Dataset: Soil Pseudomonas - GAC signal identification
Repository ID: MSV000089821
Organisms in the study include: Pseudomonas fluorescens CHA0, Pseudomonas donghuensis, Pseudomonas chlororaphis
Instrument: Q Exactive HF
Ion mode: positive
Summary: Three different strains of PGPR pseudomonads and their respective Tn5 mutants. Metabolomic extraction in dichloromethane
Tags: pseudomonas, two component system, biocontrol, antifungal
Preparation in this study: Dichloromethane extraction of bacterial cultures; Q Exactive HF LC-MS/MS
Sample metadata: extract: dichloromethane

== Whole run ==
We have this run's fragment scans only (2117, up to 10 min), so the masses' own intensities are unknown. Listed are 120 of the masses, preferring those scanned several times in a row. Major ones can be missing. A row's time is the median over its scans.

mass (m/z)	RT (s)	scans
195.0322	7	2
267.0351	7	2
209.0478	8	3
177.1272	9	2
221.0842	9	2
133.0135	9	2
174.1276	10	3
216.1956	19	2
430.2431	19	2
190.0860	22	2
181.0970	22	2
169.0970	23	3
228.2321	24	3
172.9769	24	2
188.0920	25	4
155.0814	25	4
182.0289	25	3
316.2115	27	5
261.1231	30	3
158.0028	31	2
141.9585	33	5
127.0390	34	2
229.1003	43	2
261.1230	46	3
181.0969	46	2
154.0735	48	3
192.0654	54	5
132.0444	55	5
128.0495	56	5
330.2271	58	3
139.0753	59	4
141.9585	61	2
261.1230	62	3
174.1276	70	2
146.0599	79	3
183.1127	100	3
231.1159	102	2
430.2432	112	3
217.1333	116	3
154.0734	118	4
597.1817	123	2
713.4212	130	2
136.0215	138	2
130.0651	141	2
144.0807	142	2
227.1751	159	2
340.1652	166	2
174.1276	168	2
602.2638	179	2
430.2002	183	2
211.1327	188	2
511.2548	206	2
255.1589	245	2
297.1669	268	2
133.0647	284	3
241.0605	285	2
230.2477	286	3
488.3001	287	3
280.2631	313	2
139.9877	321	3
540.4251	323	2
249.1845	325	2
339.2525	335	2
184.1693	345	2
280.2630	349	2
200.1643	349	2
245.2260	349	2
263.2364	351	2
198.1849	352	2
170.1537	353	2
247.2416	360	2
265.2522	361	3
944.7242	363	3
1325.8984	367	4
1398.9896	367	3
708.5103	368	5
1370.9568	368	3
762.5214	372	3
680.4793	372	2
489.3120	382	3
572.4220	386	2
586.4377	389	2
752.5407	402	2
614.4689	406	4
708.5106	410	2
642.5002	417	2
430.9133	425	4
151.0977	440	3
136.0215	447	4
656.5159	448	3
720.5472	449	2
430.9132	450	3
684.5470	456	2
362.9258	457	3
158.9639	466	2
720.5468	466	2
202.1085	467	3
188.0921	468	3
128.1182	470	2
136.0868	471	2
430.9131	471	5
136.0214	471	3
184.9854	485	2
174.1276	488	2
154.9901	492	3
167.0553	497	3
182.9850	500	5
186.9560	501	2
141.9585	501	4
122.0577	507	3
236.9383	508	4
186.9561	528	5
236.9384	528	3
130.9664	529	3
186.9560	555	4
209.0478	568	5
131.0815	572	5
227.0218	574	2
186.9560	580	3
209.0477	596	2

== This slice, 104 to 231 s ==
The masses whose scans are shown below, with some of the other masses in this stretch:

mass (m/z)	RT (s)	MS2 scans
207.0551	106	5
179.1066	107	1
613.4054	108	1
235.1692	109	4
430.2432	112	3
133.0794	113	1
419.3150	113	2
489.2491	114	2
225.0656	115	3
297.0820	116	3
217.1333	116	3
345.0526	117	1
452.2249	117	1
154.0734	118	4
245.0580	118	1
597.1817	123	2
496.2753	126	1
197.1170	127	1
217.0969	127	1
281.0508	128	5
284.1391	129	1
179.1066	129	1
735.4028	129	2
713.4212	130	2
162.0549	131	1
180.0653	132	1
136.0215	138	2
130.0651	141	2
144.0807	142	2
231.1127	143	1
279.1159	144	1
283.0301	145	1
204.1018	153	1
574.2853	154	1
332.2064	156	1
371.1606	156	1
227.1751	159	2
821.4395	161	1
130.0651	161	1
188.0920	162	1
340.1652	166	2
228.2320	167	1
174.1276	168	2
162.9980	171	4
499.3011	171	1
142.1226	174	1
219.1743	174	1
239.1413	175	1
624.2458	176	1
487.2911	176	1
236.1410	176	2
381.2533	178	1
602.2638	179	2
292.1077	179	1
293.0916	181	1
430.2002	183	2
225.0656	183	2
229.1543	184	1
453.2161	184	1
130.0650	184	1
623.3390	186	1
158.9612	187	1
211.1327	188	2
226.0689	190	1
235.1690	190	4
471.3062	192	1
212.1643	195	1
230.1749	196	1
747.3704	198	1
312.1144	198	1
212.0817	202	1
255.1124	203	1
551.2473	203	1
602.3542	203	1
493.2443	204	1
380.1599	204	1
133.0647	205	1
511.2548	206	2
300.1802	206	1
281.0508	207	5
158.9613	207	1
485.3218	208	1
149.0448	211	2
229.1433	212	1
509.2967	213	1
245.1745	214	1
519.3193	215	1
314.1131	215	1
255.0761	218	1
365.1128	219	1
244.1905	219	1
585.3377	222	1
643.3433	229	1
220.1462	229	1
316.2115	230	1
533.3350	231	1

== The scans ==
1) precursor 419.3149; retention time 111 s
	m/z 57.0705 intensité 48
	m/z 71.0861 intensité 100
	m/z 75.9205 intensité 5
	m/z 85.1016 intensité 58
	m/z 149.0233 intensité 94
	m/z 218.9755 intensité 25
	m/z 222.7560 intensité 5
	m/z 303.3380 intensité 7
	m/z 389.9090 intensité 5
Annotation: C26H43O4+; most likely C26H42O4 as [M+H]+. No structure assigned. Estimated probability 0.97.
Assigned peaks:
  149.0233 = C8H5O3+
  85.1016 = C6H13+
  71.0861 = C5H11+
  57.0705 = C4H9+

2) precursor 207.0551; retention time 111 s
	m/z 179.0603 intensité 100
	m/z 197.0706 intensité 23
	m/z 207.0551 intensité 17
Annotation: Best ion formula, uncertain: C13H7N2O+. Estimated probability 0.54.
Assigned peaks:
  207.0551 = precursor
  179.0603 = C12H7N2+
Structure candidates, most likely first:
  phenazine-1-carboxylic acid, O=C(O)c1cccc2nc3ccccc3nc12 as [M+H-H2O]+ (0.14)
  2-(3-formylinden-1-ylidene)propanedinitrile, N#CC(C#N)=C1C=C(C=O)c2ccccc21 as [M+H]+ (0.04)
  none of these (0.82)

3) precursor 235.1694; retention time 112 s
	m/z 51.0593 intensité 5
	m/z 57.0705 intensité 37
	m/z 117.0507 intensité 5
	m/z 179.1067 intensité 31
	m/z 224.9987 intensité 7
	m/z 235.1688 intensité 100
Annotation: C15H23O2+; most likely C15H22O2 as [M+H]+. No structure assigned. Estimated probability 0.77.
Assigned peaks:
  235.1688 = precursor
  179.1067 = C11H15O2+
  57.0705 = C4H9+
Structure candidates for C15H22O2 [M+H]+, most likely first:
  3,5-Ditert-butyl-4-hydroxybenzaldehyde, CC(C)(C)c1cc(C=O)cc(C(C)(C)C)c1O (0.34)
  3,5-Di-tert-butylsalicylaldehyde, CC(C)(C)c1cc(C=O)c(O)c(C(C)(C)C)c1 (0.04)
  none of these (0.62)

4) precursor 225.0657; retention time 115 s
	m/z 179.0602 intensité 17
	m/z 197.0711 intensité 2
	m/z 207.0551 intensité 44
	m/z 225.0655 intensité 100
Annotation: Likely phenazine-1-carboxylic acid, O=C(O)c1cccc2nc3ccccc3nc12 (C13H8N2O2, [M+H]+). Estimated probability 0.90.
Assigned peaks:
  225.0655 = precursor
  207.0551 = C13H7N2O+
  197.0711 = C12H9N2O+
  179.0602 = C12H7N2+
Structure candidates for C13H8N2O2 [M+H]+, most likely first:
  phenazine-1-carboxylic acid, O=C(O)c1cccc2nc3ccccc3nc12 (0.90)
  none of these (0.10)

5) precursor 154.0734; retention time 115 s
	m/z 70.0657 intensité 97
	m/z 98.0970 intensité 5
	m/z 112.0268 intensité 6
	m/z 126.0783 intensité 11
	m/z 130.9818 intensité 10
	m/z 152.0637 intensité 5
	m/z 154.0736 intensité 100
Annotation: Precursor loses CO to 126.0783. No formula scored well. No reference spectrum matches.

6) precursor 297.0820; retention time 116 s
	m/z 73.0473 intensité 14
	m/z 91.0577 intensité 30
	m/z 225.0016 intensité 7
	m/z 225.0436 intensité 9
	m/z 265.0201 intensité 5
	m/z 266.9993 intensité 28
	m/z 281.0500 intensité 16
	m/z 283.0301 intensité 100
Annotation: Reads as iron adduct ion (FeC10H25O4S+). Estimated probability 0.68.

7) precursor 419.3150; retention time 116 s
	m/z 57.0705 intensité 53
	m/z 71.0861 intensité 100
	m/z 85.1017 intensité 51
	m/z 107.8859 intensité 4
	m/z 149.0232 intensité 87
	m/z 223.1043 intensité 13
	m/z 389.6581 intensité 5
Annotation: C26H43O4+; most likely C26H42O4 as [M+H]+. No structure assigned. Estimated probability 0.97. Likely class: Benzene and substituted derivatives.
Assigned peaks:
  149.0232 = C8H5O3+
  85.1017 = C6H13+
  71.0861 = C5H11+
  57.0705 = C4H9+

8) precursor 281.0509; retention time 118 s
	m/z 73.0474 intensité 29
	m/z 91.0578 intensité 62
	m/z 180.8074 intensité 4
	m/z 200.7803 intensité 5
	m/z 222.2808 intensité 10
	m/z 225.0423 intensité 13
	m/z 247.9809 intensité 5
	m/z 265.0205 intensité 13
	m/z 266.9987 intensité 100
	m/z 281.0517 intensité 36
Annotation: Likely siloxane background ion. Estimated probability 0.95.

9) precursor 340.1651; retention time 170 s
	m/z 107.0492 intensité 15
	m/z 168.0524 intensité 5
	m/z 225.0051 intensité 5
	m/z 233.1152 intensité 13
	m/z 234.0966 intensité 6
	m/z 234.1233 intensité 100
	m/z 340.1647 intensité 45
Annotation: C19H22N3O3+; most likely C19H21N3O3 as [M+H]+. No structure assigned. Estimated probability 0.80.
Assigned peaks:
  340.1647 = precursor
  234.1233 = C12H16N3O2+
  233.1152 = C12H15N3O2+•
  107.0492 = C7H7O+

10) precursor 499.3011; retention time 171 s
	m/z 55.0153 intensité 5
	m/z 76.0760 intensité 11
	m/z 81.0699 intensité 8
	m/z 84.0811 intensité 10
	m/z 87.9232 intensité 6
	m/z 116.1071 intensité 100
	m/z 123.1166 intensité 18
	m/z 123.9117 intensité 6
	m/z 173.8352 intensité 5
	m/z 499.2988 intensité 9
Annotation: Candidate ion formulas, none certain: C25H43N2O8+ 0.56. Assuming C25H43N2O8+: assigned product ions: 123.1166 C9H15+, 116.1071 C6H14NO+, 84.0811 C5H10N+, 81.0699 C6H9+, 76.0760 C3H10NO+. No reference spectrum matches.

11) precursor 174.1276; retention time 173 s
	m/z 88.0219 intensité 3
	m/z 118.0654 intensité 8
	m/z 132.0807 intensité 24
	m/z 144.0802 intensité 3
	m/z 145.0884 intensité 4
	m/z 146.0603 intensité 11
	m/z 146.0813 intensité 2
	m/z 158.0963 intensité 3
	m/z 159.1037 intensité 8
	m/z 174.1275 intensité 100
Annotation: Likely 2,2,4-Trimethyl-1,2-dihydroquinoline, CC1=CC(C)(C)Nc2ccccc21 or a close isomer (C12H15N, [M+H]+). Estimated probability 0.75.
Assigned peaks:
  174.1275 = precursor
  159.1037 = C11H13N+•
  158.0963 = C11H12N+
  145.0884 = C10H11N+•
  144.0802 = C10H10N+
  132.0807 = C9H10N+
  118.0654 = C8H8N+
Structure candidates for C12H15N [M+H]+, most likely first:
  2,2,4-Trimethyl-1,2-dihydroquinoline, CC1=CC(C)(C)Nc2ccccc21 (0.38)
  none of these (0.62)

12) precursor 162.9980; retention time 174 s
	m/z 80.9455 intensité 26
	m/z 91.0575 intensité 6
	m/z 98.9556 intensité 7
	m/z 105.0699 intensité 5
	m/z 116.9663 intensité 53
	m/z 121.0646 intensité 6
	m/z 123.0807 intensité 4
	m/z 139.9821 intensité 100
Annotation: Likely inorganic or metal-containing ion. Estimated probability 0.80.

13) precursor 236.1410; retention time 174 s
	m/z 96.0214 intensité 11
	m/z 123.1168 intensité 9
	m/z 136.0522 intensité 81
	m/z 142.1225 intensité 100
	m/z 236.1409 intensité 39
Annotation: Low-mass fragments fit 142.1225 C8H16NO+, 123.1168 C9H15+. No formula scored well. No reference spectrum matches.

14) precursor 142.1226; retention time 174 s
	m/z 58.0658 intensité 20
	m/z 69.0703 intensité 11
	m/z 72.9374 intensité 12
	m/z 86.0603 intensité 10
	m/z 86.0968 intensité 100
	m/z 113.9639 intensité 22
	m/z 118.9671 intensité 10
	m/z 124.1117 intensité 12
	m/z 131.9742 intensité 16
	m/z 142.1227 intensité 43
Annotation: C8H16NO+; most likely C8H15NO as [M+H]+. No structure assigned. Estimated probability 0.80.
Assigned peaks:
  142.1227 = precursor
  124.1117 = C8H14N+
  86.0968 = C5H12N+
  86.0603 = C4H8NO+
  69.0703 = C5H9+
  58.0658 = C3H8N+

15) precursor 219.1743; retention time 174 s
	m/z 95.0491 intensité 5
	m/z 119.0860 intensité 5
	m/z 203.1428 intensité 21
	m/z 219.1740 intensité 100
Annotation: C15H23O+; most likely C15H22O as [M+H]+. No structure assigned. Estimated probability 0.76.
Assigned peaks:
  219.1740 = precursor
  203.1428 = C14H19O+
  119.0860 = C9H11+
  95.0491 = C6H7O+

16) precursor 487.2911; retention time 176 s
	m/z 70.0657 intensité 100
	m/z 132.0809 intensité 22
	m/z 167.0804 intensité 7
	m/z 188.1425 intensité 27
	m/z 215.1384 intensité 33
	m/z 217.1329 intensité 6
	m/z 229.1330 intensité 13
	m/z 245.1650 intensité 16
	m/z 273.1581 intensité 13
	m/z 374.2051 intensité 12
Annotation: Low-mass fragments fit 132.0809 C9H10N+, 70.0657 C4H8N+. Often a marker: 70.0657 (proline immonium); isomers are possible. No formula scored well. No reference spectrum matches.

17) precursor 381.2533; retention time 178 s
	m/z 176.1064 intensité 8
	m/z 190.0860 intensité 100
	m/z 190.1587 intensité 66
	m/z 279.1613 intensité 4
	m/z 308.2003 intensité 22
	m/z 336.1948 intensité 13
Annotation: [M+H]+ of C24H32N2O2; best candidate, uncertain: CCC(Cc1ccc(C)cc1)(C(=O)c1ccc(N2CCOCC2)cc1)N(C)C. Estimated probability 0.59.
Assigned peaks:
  308.2003 = C21H26NO+
  190.1587 = C13H20N+
  190.0860 = C11H12NO2+
  176.1064 = C11H14NO+
Structure candidates for C24H32N2O2 [M+H]+, most likely first:
  CCC(Cc1ccc(C)cc1)(C(=O)c1ccc(N2CCOCC2)cc1)N(C)C (0.59)
  CCC(Cc1ccccc1C)(C(=O)c1ccc(N2CCOCC2)cc1)N(C)C (0.04)
  none of these (0.37)

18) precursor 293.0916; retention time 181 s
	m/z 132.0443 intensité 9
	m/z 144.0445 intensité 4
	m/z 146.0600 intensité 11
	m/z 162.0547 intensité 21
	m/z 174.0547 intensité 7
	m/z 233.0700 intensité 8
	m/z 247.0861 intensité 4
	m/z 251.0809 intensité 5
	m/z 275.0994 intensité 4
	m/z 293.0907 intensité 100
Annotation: C17H13N2O3+; most likely C17H12N2O3 as [M+H]+. No structure assigned. Estimated probability 0.86.
Assigned peaks:
  293.0907 = precursor
  251.0809 = C15H11N2O2+
  247.0861 = C16H11N2O+
  174.0547 = C10H8NO2+
  162.0547 = C9H8NO2+
  146.0600 = C9H8NO+
  144.0445 = C9H6NO+
  132.0443 = C8H6NO+
Structure candidates for C17H12N2O3 [M+H]+, most likely first:
  O=C1C2ON=C(c3ccccc3)C2C(=O)N1c1ccccc1 (0.08)
  3-(1,2-benzoxazol-3-yl)-1-phenylpyrrolidine-2,5-dione, O=C1CC(c2noc3ccccc23)C(=O)N1c1ccccc1 (0.07)
  O=C1CC2(O)c3ccccc3N3C(=O)c4ccccc4N1C32 (0.04)
  O=C1C2C3ON(c4ccccc43)C2C(=O)N1c1ccccc1 (0.03)
  none of these (0.78)

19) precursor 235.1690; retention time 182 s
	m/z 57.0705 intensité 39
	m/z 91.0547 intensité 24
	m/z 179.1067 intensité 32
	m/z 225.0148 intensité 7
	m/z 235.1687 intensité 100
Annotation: C15H23O2+; most likely C15H22O2 as [M+H]+. No structure assigned. Estimated probability 0.88.
Assigned peaks:
  235.1687 = precursor
  179.1067 = C11H15O2+
  91.0547 = C7H7+
  57.0705 = C4H9+
Structure candidates for C15H22O2 [M+H]+, most likely first:
  3,5-Ditert-butyl-4-hydroxybenzaldehyde, CC(C)(C)c1cc(C=O)cc(C(C)(C)C)c1O (0.34)
  none of these (0.66)

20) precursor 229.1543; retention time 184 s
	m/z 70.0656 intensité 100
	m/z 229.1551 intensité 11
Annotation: C11H21N2O3+; most likely C11H20N2O3 as [M+H]+. No structure assigned. Estimated probability 0.84.
Assigned peaks:
  229.1551 = precursor
  70.0656 = C4H8N+
Structure candidates for C11H20N2O3 [M+H]+, most likely first:
  Pro-ile, CCC(C)C(NC(=O)C1CCCN1)C(=O)O (0.11)
  none of these (0.89)

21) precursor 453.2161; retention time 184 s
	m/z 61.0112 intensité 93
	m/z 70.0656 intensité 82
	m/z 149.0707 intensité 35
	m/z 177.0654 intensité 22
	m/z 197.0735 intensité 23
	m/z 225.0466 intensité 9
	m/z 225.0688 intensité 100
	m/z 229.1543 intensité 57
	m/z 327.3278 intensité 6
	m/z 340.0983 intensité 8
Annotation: Low-mass fragments fit 149.0707 C8H9N2O+, 70.0656 C4H8N+. Often a marker: 70.0656 (proline immonium); isomers are possible. No formula scored well. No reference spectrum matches.

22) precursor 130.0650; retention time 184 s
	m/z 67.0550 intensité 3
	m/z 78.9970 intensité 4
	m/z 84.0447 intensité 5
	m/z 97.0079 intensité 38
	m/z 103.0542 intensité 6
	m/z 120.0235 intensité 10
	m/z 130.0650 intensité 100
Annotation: The ion is C9H8N+.

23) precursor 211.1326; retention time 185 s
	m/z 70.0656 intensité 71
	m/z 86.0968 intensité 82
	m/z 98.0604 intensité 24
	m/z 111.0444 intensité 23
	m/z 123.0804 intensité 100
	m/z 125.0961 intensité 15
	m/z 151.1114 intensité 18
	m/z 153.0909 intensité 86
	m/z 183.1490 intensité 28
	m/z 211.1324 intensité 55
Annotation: Precursor loses C2H4O2 to 151.1114. Low-mass fragments fit 125.0961 C8H13O+, 123.0804 C8H11O+, 111.0444 C6H7O2+, 86.0968 C5H12N+. Often a marker: 86.0968 (leucine or isoleucine immonium); isomers are possible. No formula scored well. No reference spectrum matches.

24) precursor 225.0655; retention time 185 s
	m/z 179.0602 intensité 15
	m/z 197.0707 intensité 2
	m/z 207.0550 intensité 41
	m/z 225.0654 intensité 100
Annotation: Likely phenazine-1-carboxylic acid, O=C(O)c1cccc2nc3ccccc3nc12 (C13H8N2O2, [M+H]+). Estimated probability 0.90.
Assigned peaks:
  225.0654 = precursor
  207.0550 = C13H7N2O+
  197.0707 = C12H9N2O+
  179.0602 = C12H7N2+
Structure candidates for C13H8N2O2 [M+H]+, most likely first:
  phenazine-1-carboxylic acid, O=C(O)c1cccc2nc3ccccc3nc12 (0.90)
  none of these (0.10)

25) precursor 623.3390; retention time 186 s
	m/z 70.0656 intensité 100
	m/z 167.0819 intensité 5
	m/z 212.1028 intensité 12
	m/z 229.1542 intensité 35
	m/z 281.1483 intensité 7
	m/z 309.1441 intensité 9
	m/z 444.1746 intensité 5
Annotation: C29H47N6O9+; most likely C29H46N6O9 as [M+H]+. No structure assigned. Estimated probability 0.74.
Assigned peaks:
  309.1441 = C15H21N2O5+
  229.1542 = C11H21N2O3+
  212.1028 = C9H14N3O3+
  167.0819 = C8H11N2O2+
  70.0656 = C4H8N+

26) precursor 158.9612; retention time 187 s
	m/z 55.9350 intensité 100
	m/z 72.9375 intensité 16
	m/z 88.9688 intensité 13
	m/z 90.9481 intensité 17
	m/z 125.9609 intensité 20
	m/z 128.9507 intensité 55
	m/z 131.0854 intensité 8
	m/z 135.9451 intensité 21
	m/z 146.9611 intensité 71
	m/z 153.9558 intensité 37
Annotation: Likely inorganic or metal-containing ion. Estimated probability 0.80.

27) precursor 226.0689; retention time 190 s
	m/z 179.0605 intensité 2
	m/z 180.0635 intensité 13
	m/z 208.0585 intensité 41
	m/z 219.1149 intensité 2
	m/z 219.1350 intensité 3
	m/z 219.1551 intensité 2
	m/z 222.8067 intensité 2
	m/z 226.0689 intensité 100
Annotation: The ion is C13H9N2O2+. What was isolated is the M+1 isotope of that ion.

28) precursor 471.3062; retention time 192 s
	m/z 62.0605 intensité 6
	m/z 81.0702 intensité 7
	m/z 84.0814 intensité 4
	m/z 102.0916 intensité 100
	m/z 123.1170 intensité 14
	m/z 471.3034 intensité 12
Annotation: Best ion formula, uncertain: C24H43N2O7+. Estimated probability 0.80.
Assigned peaks:
  471.3034 = precursor
  123.1170 = C9H15+
  102.0916 = C5H12NO+
  84.0814 = C5H10N+
  81.0702 = C6H9+
  62.0605 = C2H8NO+

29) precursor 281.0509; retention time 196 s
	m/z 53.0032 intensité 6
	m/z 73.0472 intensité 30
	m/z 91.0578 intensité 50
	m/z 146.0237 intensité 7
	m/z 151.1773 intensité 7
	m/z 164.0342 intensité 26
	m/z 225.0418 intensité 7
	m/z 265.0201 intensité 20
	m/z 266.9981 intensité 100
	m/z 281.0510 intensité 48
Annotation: Likely siloxane background ion. Estimated probability 0.95.

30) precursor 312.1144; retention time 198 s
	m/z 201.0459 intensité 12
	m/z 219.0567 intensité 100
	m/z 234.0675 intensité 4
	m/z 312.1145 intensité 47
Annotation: Candidate ion formulas, none certain: C17H15FN3O2+ 0.50; C18H19NO2P+ 0.49. Top candidate: [M+H]+ of C17H14FN3O2. Assuming C17H15FN3O2+: fragments: 234.0675 C11H9FN3O2+, 219.0567 C11H8FN2O2+. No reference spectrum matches.

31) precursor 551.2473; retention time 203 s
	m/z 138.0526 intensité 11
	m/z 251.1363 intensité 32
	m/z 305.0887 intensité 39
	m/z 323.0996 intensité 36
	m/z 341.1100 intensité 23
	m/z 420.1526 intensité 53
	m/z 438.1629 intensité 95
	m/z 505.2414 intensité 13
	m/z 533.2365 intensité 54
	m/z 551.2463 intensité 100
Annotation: C27H36N4NaO7+; most likely C27H36N4O7 as [M+Na]+. No structure assigned. Estimated probability 0.86.
Assigned peaks:
  551.2463 = precursor
  533.2365 = C27H34N4NaO6+
  505.2414 = C26H34N4NaO5+
  438.1629 = C21H25N3NaO6+
  420.1526 = C21H23N3NaO5+
  341.1100 = C13H17N4O7+
  305.0887 = C13H13N4O5+
  251.1363 = C11H20N2NaO3+
  138.0526 = C5H9NNaO2+

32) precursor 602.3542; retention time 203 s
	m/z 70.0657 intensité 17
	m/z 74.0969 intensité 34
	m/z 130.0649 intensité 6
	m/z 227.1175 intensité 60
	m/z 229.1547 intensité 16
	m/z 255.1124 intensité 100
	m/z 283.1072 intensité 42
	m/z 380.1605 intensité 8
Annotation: Low-mass fragments fit 130.0649 C9H8N+, 74.0969 C4H12N+. No formula scored well. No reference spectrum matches.

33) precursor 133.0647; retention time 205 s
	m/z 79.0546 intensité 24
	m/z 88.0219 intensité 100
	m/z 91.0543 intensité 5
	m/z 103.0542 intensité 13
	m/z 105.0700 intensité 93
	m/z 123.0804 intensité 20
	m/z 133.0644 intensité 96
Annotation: The ion is C9H9O+. Estimated probability 1.00.
Assigned peaks:
  133.0644 = precursor
  105.0700 = C8H9+
  103.0542 = C8H7+
  91.0543 = C7H7+
  79.0546 = C6H7+

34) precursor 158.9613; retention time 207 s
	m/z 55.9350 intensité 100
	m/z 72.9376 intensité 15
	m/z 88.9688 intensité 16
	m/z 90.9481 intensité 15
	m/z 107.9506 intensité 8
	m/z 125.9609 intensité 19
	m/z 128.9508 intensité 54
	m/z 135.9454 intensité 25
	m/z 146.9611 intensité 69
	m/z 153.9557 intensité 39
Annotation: Likely salt cluster ion. Estimated probability 0.80.

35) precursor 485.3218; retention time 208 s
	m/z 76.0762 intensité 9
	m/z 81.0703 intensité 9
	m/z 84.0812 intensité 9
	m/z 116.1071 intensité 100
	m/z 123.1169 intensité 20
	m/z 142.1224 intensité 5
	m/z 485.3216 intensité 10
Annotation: Best ion formula, uncertain: C25H45N2O7+. Estimated probability 0.76.
Assigned peaks:
  485.3216 = precursor
  142.1224 = C8H16NO+
  123.1169 = C9H15+
  116.1071 = C6H14NO+
  84.0812 = C5H10N+
  81.0703 = C6H9+
  76.0762 = C3H10NO+

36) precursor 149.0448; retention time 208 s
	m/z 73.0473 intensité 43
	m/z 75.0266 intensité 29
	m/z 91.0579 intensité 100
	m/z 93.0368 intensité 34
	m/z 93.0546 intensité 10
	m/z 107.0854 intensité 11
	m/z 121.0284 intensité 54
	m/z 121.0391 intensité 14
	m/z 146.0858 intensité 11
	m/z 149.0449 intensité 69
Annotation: Low-mass fragments fit 93.0546 C3H9O3+. No formula scored well. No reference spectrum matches.

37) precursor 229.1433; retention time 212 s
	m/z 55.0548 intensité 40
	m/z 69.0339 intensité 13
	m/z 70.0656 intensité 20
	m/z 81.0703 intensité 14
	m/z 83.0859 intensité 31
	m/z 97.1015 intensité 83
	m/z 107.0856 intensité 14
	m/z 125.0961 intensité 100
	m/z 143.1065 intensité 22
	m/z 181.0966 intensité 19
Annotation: Precursor loses C5H8O4 to 97.1015, C6H10O4 to 83.0859. Low-mass fragments fit 143.1065 C8H15O2+, 125.0961 C8H13O+, 107.0856 C8H11+, 97.1015 C7H13+, 83.0859 C6H11+, 81.0703 C6H9+, 70.0656 C4H8N+, 69.0339 C4H5O+. Often a marker: 70.0656 (proline immonium); isomers are possible. No formula scored well. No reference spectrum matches.

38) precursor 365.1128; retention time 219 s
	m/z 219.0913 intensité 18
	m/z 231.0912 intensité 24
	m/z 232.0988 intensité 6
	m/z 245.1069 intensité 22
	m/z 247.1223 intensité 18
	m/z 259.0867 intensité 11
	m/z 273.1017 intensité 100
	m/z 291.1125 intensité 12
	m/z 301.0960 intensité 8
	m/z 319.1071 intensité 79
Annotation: C20H17N2O5+; most likely C20H16N2O5 as [M+H]+. No structure assigned. Estimated probability 0.86.
Assigned peaks:
  291.1125 = C18H15N2O2+
  273.1017 = C18H13N2O+
  259.0867 = C17H11N2O+
  247.1223 = C17H15N2+
  245.1069 = C17H13N2+
  231.0912 = C16H11N2+
  219.0913 = C15H11N2+

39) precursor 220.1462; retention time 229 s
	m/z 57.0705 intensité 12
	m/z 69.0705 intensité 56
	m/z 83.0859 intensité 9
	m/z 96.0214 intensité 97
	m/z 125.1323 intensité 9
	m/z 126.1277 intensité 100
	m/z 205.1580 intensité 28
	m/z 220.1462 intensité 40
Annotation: Low-mass fragments fit 126.1277 C8H16N+, 125.1323 C9H17+, 83.0859 C6H11+. No formula scored well. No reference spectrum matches.

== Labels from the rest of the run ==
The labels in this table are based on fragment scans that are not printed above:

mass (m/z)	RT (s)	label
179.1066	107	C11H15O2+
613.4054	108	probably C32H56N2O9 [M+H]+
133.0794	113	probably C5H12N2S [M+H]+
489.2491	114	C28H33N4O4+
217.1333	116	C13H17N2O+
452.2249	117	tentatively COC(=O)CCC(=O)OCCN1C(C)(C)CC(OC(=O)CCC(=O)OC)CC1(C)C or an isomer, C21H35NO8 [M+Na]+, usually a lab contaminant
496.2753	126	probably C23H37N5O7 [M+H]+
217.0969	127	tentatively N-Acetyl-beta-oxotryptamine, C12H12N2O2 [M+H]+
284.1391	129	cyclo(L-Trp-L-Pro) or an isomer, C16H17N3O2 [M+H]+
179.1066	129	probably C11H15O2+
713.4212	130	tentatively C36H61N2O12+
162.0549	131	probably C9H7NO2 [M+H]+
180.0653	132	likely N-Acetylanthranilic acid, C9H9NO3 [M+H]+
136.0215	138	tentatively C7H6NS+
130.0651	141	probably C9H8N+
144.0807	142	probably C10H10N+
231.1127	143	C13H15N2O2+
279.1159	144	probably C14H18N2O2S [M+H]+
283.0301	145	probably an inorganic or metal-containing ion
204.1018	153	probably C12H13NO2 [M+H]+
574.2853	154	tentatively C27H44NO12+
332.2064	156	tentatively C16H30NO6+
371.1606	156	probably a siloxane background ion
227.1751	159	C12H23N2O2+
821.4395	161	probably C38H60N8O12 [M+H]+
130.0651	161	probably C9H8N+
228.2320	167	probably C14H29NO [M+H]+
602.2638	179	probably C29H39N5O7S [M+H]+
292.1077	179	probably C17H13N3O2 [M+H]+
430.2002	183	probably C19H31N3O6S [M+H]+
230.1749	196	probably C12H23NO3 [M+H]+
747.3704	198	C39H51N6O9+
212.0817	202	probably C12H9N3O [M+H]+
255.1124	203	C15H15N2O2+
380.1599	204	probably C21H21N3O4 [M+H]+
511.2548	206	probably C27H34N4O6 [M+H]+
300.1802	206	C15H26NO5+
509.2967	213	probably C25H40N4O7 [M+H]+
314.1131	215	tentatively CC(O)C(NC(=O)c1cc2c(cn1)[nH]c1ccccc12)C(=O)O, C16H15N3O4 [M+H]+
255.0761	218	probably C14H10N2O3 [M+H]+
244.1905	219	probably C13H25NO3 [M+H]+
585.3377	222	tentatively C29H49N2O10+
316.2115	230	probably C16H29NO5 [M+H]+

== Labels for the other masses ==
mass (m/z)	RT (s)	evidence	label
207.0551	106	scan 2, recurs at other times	tentatively C13H7N2O+ (perhaps background, or a peak's tail)
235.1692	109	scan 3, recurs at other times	probably C15H22O2 [M+H]+ (perhaps background, or a peak's tail)
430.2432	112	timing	probably [M+H]+ of the molecule that gives 452.2249 (C21H35NO8), usually a lab contaminant
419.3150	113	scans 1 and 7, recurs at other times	probably C26H42O4 [M+H]+ (perhaps background, or a peak's tail)
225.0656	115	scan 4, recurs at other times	likely phenazine-1-carboxylic acid, C13H8N2O2 [M+H]+ (perhaps background, or a peak's tail)
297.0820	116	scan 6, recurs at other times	probably an iron adduct ion (perhaps background, or a peak's tail)
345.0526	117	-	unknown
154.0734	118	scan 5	unknown
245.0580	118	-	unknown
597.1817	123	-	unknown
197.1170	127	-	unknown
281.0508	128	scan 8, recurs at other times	probably a siloxane background ion (perhaps background, or a peak's tail)
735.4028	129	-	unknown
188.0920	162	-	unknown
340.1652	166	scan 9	probably C19H21N3O3 [M+H]+
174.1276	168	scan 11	likely 2,2,4-Trimethyl-1,2-dihydroquinoline or an isomer, C12H15N [M+H]+, usually a lab contaminant
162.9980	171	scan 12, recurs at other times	probably an inorganic or metal-containing ion (perhaps background, or a peak's tail)
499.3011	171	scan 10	unknown
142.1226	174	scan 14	probably C8H15NO [M+H]+
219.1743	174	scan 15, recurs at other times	probably C15H22O [M+H]+ (perhaps background, or a peak's tail)
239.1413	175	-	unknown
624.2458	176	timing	probably [M+Na]+ of the molecule that gives 602.2638 (C29H39N5O7S)
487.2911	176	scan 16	unknown
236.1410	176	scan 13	unknown
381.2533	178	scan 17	tentatively CCC(Cc1ccc(C)cc1)(C(=O)c1ccc(N2CCOCC2)cc1)N(C)C, C24H32N2O2 [M+H]+, usually a lab contaminant
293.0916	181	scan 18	probably C17H12N2O3 [M+H]+
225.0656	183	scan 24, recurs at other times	likely phenazine-1-carboxylic acid, C13H8N2O2 [M+H]+ (perhaps background, or a peak's tail)
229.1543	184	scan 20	probably C11H20N2O3 [M+H]+
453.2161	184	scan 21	unknown
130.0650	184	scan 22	probably C9H8N+
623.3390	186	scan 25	probably C29H46N6O9 [M+H]+
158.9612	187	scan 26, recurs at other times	probably an inorganic or metal-containing ion (perhaps background, or a peak's tail)
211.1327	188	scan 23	unknown
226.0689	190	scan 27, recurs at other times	perhaps an isotope peak of C13H9N2O2+ (perhaps background, or a peak's tail)
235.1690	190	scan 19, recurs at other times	probably C15H22O2 [M+H]+ (perhaps background, or a peak's tail)
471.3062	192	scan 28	tentatively C24H43N2O7+
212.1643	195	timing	probably [M+H-H2O]+ of the molecule that gives 230.1749 (C12H23NO3)
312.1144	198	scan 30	unknown
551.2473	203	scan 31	probably C27H36N4O7 [M+Na]+
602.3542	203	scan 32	unknown
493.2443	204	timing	probably [M+H-H2O]+ of the molecule that gives 511.2548 (C27H34N4O6)
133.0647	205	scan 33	C9H9O+
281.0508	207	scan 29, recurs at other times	probably a siloxane background ion (perhaps background, or a peak's tail)
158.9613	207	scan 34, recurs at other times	probably a salt cluster ion (perhaps background, or a peak's tail)
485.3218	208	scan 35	tentatively C25H45N2O7+
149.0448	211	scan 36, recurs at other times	unknown (perhaps background, or a peak's tail)
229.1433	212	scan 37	unknown
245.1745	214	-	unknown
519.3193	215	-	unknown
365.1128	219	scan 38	probably C20H16N2O5 [M+H]+
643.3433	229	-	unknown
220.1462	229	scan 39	unknown
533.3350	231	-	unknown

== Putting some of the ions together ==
- At 117 s, 2 masses probably come from one molecule, tentatively COC(=O)CCC(=O)OCCN1C(C)(C)CC(OC(=O)CCC(=O)OC)CC1(C)C or an isomer (C21H35NO8), usually a lab contaminant: 452.2249 [M+Na]+ and 430.2432 [M+H]+.
- At 179 s, 2 masses probably come from one molecule, C29H39N5O7S: 602.2638 [M+H]+ and 624.2458 [M+Na]+.
- At 196 s, 2 masses probably come from one molecule, C12H23NO3: 230.1749 [M+H]+ and 212.1643 [M+H-H2O]+.
- At 206 s, 2 masses probably come from one molecule, C27H34N4O6: 511.2548 [M+H]+ and 493.2443 [M+H-H2O]+.